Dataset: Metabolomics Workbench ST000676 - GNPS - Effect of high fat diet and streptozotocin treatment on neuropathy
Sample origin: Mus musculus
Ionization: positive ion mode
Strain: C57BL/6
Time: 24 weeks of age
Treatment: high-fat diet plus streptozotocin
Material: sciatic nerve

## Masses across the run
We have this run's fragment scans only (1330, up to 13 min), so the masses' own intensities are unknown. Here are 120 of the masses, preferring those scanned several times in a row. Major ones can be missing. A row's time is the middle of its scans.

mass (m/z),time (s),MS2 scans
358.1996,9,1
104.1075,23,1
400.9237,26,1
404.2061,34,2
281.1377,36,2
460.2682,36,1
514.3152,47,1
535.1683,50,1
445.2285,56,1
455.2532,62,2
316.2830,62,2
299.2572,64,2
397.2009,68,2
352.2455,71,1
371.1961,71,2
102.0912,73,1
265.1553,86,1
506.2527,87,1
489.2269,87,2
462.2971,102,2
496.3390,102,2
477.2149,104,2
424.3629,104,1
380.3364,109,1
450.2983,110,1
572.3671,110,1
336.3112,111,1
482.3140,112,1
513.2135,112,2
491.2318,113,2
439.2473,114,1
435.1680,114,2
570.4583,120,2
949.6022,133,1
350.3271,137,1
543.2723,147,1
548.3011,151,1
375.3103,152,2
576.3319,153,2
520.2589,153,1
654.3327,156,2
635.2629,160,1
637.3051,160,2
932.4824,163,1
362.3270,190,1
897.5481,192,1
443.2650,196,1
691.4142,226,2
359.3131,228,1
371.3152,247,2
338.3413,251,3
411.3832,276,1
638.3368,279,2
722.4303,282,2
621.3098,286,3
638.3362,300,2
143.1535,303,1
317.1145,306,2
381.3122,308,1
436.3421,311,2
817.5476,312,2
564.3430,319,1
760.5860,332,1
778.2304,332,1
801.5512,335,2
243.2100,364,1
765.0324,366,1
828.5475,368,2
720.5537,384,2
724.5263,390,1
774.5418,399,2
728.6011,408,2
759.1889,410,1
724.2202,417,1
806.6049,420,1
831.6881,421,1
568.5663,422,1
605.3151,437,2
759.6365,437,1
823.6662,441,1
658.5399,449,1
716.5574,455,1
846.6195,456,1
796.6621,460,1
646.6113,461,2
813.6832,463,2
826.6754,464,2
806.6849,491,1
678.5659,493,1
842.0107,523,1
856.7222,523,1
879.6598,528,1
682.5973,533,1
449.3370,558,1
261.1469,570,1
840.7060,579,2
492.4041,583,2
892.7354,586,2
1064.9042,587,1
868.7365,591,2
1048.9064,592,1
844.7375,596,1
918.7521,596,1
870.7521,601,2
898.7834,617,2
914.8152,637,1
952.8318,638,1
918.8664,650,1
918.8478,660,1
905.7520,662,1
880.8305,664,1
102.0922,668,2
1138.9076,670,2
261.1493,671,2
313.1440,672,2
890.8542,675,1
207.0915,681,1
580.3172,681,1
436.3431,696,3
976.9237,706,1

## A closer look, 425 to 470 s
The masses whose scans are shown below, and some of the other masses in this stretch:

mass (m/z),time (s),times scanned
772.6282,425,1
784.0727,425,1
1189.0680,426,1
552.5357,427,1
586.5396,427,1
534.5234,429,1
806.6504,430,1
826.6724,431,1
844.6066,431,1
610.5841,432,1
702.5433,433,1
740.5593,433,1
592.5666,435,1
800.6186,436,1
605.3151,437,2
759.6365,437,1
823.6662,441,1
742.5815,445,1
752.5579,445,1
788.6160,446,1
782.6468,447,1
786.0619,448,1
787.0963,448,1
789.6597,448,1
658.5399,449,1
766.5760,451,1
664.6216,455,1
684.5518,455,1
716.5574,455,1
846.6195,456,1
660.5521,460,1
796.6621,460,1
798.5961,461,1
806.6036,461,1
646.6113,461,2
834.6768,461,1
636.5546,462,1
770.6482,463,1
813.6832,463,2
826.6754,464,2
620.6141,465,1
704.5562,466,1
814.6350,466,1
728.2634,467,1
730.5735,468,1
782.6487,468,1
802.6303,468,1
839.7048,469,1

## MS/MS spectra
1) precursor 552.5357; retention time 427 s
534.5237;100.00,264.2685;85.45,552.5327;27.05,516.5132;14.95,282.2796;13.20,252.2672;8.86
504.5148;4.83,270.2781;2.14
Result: [M+H]+ of Cer 18:1;O2/17:0, C35H69NO3 (rule-based lipid annotation). Double-bond positions are not determined.
Fragment ions:
  552.5327: precursor
  534.5237: C35H68NO2+ loss of H2O
  516.5132: C35H66NO+ loss of 2 H2O
  504.5148: C34H66NO+ loss of CH4O2
  282.2796: C18H36NO+
  264.2685: C18H34N+
  252.2672: C17H34N+

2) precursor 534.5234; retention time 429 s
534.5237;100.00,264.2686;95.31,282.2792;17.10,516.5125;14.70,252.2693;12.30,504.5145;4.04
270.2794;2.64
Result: Appears at about the same time as scan 1, and the two masses fit one molecule, C35H69NO3, as [M+H]+ there and [M+H-H2O]+ here. That would make the ion C35H68NO2+.
Fragment ions:
  534.5237: precursor
  516.5125: C35H66NO+ loss of H2O
  504.5145: C34H66NO+ loss of CH2O
  282.2792: C18H36NO+
  264.2686: C18H34N+
  252.2693: C17H34N+

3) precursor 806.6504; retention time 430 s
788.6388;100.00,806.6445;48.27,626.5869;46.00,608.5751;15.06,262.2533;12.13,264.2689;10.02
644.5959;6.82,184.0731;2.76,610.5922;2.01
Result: Likely formula C48H87NO8 ([M+H]+, ion C48H88NO8+). (p = 0.99). Likely class: Sphingolipids.
Fragment ions:
  806.6445: precursor
  788.6388: C48H86NO7+ loss of H2O
  644.5959: C42H78NO3+ loss of C6H10O5
  626.5869: C42H76NO2+ loss of C6H12O6
  608.5751: C42H74NO+ loss of C6H14O7
  264.2689: C18H34N+
  262.2533: C18H32N+

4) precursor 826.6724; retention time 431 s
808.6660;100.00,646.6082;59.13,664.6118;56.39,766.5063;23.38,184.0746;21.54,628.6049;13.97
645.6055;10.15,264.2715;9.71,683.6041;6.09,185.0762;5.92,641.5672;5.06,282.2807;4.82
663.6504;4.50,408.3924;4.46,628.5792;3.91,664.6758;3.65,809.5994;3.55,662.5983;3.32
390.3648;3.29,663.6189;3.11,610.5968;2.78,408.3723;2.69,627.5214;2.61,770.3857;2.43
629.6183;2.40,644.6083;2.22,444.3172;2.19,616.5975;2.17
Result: Likely formula C48H91NO9 ([M+H]+, ion C48H92NO9+). (p = 0.93).
Fragment ions:
  808.6660: C48H90NO8+ loss of H2O
  664.6118: C46H80O2+•
  641.5672: C39H77O6+ loss of C9H15NO3
  628.6049: C42H78NO2+ loss of C6H14O7

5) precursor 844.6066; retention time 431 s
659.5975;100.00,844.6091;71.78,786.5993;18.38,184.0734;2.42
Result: Comes out with scan 3, and together they fit one molecule, C48H87NO8, as [M+H]+ there and [M+K]+ here. Without that clue: Likely formula C46H86NO10P ([M+H]+, ion C46H87NO10P+). (p = 1.00).
Fragment ions:
  844.6091: precursor
  786.5993: C44H85NO8P+ loss of C2H2O2
  659.5975: C43H79O4+ loss of C3H8NO6P

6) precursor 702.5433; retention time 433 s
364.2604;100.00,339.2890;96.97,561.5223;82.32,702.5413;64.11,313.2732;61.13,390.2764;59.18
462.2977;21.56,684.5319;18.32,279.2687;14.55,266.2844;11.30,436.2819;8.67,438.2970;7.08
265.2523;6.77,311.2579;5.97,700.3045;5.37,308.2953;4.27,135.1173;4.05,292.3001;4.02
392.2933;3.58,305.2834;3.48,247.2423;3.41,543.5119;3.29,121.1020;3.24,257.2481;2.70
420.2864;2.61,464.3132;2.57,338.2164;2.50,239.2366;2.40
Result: Likely formula C39H76NO7P ([M+H]+, ion C39H77NO7P+). (p = 0.99).
Fragment ions:
  702.5413: precursor
  684.5319: C39H75NO6P+ loss of H2O
  561.5223: C37H69O3+ loss of C2H8NO4P
  462.2977: C23H45NO6P+
  438.2970: C21H45NO6P+
  436.2819: C21H43NO6P+
  390.2764: C20H41NO4P+
  364.2604: C18H39NO4P+
  339.2890: C21H39O3+
  313.2732: C19H37O3+
  311.2579: C19H35O3+
  308.2953: C20H38NO+
  292.3001: C20H38N+
  279.2687: C19H35O+
  266.2844: C18H36N+
  265.2523: C18H33O+
  135.1173: C10H15+

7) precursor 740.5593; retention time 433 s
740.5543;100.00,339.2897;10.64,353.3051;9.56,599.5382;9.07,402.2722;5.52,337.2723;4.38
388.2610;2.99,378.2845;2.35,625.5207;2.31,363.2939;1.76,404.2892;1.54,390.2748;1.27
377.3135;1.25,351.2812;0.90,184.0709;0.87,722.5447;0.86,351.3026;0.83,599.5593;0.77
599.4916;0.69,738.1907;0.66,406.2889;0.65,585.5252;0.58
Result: Ion formula C42H79NO7P+; adduct and structure open. (p = 0.97).
Fragment ions:
  740.5543: precursor
  722.5447: C42H77NO6P+ loss of H2O
  625.5207: C41H69O4+
  599.5382: C40H71O3+ loss of C2H8NO4P
  585.5252: C39H69O3+ loss of C3H10NO4P
  390.2748: C20H41NO4P+
  353.3051: C22H41O3+
  339.2897: C21H39O3+
  337.2723: C21H37O3+

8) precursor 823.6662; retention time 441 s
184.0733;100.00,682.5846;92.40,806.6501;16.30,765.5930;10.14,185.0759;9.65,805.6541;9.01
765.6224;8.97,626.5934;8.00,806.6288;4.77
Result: A weak lead: SM 43:4;O2, C48H91N2O6P, [M+H]+. (p = 0.66).
Fragment ions:
  805.6541: C48H90N2O5P+ loss of H2O
  765.6224: C45H86N2O5P+ loss of C3H6O
  765.5930: C44H82N2O6P+ loss of C4H10
  184.0733: C5H15NO4P+

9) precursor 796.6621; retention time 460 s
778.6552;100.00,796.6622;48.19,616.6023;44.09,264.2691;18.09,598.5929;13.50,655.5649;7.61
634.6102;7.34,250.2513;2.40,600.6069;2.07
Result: Likely formula C47H89NO8 ([M+H]+, ion C47H90NO8+). (p = 1.00).
Fragment ions:
  796.6622: precursor
  778.6552: C47H88NO7+ loss of H2O
  634.6102: C41H80NO3+ loss of C6H10O5
  616.6023: C41H78NO2+ loss of C6H12O6
  598.5929: C41H76NO+ loss of C6H14O7
  264.2691: C18H34N+

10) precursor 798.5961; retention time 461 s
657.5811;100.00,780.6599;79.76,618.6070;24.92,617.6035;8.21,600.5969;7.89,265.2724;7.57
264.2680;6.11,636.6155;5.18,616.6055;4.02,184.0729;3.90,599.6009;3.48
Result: Fragments are those of a phosphatidylethanolamine. Mass fits PE 40:3, C45H84NO8P, as [M+H]+.
Fragment ions:
  657.5811: C43H77O4+ loss of C2H8NO4P
  264.2680: C18H34N+

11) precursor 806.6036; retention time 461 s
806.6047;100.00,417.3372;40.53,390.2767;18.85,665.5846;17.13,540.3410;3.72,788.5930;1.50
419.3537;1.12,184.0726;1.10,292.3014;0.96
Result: Likely formula C47H84NO7P ([M+H]+, ion C47H85NO7P+). (p = 0.99). Likely class: Glycerophospholipids.
Fragment ions:
  806.6047: precursor
  417.3372: C27H45O3+

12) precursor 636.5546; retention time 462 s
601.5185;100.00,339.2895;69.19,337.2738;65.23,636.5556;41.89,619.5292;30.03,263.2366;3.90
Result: Fragments are those of a diacylglycerol. Mass fits DG 18:1_18:2, C39H70O5, as [M+NH4]+. Chain lengths come from the fragments; sn-positions and double-bond positions are open.
Fragment ions:
  636.5556: precursor
  619.5292: C39H71O5+ loss of NH3
  601.5185: C39H69O4+ loss of H2O + NH3
  339.2895: C21H39O3+
  337.2738: C21H37O3+

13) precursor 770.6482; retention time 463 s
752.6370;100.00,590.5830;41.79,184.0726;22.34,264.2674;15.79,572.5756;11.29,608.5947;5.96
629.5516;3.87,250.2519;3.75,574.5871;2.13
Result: Likely formula C45H87NO8 ([M+H]+, ion C45H88NO8+). (p = 0.99).
Fragment ions:
  752.6370: C45H86NO7+ loss of H2O
  608.5947: C39H78NO3+ loss of C6H10O5
  590.5830: C39H76NO2+ loss of C6H12O6
  572.5756: C39H74NO+ loss of C6H14O7
  264.2674: C18H34N+

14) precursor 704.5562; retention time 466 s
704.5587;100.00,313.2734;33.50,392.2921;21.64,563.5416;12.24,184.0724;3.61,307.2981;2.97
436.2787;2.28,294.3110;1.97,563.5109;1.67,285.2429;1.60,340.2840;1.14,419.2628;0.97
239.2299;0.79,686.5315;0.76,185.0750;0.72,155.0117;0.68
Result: Ion formula C39H79NO7P+; adduct and structure open. (p = 1.00). Likely class: Glycerophospholipids.
Fragment ions:
  704.5587: precursor
  563.5416: C37H71O3+ loss of C2H8NO4P
  392.2921: C20H43NO4P+
  313.2734: C19H37O3+
  307.2981: C21H39O+
  285.2429: C17H33O3+
  184.0724: C5H15NO4P+

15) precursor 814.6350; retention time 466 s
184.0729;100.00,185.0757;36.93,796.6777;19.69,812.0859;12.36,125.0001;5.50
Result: Fragments are those of a phosphatidylcholine. Mass fits PC 38:2, C46H88NO8P, as [M+H]+.
Fragment ions:
  184.0729: C5H15NO4P+
  125.0001: C2H6O4P+

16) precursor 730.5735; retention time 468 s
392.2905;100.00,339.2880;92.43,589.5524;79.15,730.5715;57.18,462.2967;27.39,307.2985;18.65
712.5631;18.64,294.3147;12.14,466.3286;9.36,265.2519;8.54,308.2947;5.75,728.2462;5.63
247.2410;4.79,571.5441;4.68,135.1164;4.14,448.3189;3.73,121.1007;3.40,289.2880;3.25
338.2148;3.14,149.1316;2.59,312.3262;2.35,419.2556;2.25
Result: Likely formula C41H80NO7P ([M+H]+, ion C41H81NO7P+). (p = 0.98). Likely class: Glycerophospholipids.
Fragment ions:
  730.5715: precursor
  712.5631: C41H79NO6P+ loss of H2O
  589.5524: C39H73O3+ loss of C2H8NO4P
  571.5441: C39H71O2+
  466.3286: C23H49NO6P+
  462.2967: C23H45NO6P+
  392.2905: C20H43NO4P+
  339.2880: C21H39O3+
  308.2947: C20H38NO+
  307.2985: C21H39O+
  294.3147: C20H40N+
  265.2519: C18H33O+
  247.2410: C18H31+
  135.1164: C10H15+

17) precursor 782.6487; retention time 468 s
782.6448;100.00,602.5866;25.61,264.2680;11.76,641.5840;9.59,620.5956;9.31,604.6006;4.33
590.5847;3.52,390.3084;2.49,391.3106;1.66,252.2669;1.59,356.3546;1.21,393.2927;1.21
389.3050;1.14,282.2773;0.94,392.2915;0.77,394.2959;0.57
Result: [M+H]+ of HexCer 18:1;O2/22:1, C46H87NO8 (rule-based lipid annotation).
Fragment ions:
  782.6448: precursor
  641.5840: C43H77O3+
  620.5956: C40H78NO3+ loss of C6H10O5
  604.6006: C40H78NO2+ loss of C6H10O6
  602.5866: C40H76NO2+ loss of C6H12O6
  590.5847: C39H76NO2+ loss of C7H12O6
  389.3050: C25H41O3+
  264.2680: C18H34N+
  252.2669: C17H34N+

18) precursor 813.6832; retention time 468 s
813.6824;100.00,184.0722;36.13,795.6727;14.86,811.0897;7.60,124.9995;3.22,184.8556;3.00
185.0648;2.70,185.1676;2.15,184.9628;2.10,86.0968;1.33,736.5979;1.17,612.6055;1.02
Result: Fragments are those of a sphingomyelin. Mass fits SM 42:2;O2, C47H93N2O6P, as [M+H]+.
Fragment ions:
  813.6824: precursor
  795.6727: C47H92N2O5P+ loss of H2O
  184.0722: C5H15NO4P+
  124.9995: C2H6O4P+

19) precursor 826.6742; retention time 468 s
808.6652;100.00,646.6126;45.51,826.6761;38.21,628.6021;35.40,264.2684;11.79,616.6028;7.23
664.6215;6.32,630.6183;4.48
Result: Likely formula C48H91NO9 ([M+H]+, ion C48H92NO9+). (p = 0.99).
Fragment ions:
  826.6761: precursor
  808.6652: C48H90NO8+ loss of H2O
  664.6215: C42H82NO4+ loss of C6H10O5
  646.6126: C42H80NO3+ loss of C6H12O6
  630.6183: C42H80NO2+ loss of C6H12O7
  628.6021: C42H78NO2+ loss of C6H14O7
  616.6028: C41H78NO2+
  264.2684: C18H34N+

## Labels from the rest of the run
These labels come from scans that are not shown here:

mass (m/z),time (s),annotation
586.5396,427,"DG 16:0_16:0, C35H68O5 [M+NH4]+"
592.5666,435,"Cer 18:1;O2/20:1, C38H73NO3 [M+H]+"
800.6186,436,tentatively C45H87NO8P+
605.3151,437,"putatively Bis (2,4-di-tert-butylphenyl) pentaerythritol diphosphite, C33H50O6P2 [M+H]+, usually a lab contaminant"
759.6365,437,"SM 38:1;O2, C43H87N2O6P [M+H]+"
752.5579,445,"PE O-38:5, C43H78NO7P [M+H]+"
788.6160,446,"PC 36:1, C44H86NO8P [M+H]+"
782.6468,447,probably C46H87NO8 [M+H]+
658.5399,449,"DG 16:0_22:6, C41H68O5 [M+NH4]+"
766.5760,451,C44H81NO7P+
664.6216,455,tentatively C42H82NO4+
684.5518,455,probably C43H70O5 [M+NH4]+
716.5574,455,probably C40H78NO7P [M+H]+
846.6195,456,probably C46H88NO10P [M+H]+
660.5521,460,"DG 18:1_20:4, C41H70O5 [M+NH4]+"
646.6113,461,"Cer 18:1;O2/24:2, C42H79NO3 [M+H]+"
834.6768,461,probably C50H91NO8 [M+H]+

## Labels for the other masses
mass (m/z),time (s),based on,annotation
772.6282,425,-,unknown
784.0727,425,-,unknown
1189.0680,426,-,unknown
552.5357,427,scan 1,"Cer 18:1;O2/17:0, C35H69NO3 [M+H]+"
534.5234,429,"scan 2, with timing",probably [M+H-H2O]+ of the molecule that gives 552.5357 (Cer 18:1;O2/17:0)
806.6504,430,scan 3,probably C48H87NO8 [M+H]+
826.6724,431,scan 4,probably C48H91NO9 [M+H]+
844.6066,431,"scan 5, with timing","probably C46H86NO10P [M+H]+, though it may just be [M+K]+ of the molecule that gives 806.6504 (C48H87NO8)"
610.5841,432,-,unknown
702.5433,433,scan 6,probably C39H76NO7P [M+H]+
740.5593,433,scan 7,C42H79NO7P+
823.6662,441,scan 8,"tentatively SM 43:4;O2, C48H91N2O6P [M+H]+"
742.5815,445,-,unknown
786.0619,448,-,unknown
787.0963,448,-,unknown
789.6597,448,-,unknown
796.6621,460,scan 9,probably C47H89NO8 [M+H]+
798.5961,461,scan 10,"PE 40:3, C45H84NO8P [M+H]+"
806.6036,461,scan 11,probably C47H84NO7P [M+H]+
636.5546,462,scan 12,"DG 18:1_18:2, C39H70O5 [M+NH4]+"
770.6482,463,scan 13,probably C45H87NO8 [M+H]+
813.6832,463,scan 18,"SM 42:2;O2, C47H93N2O6P [M+H]+"
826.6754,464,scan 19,probably C48H91NO9 [M+H]+
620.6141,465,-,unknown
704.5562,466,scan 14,C39H79NO7P+
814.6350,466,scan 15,"PC 38:2, C46H88NO8P [M+H]+"
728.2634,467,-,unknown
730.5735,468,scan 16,probably C41H80NO7P [M+H]+
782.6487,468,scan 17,"HexCer 18:1;O2/22:1, C46H87NO8 [M+H]+"
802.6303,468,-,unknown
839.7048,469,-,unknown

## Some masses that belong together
- At 427 s, 2 masses probably come from one molecule, Cer 18:1;O2/17:0 (C35H69NO3): 552.5357 [M+H]+ and 534.5234 [M+H-H2O]+.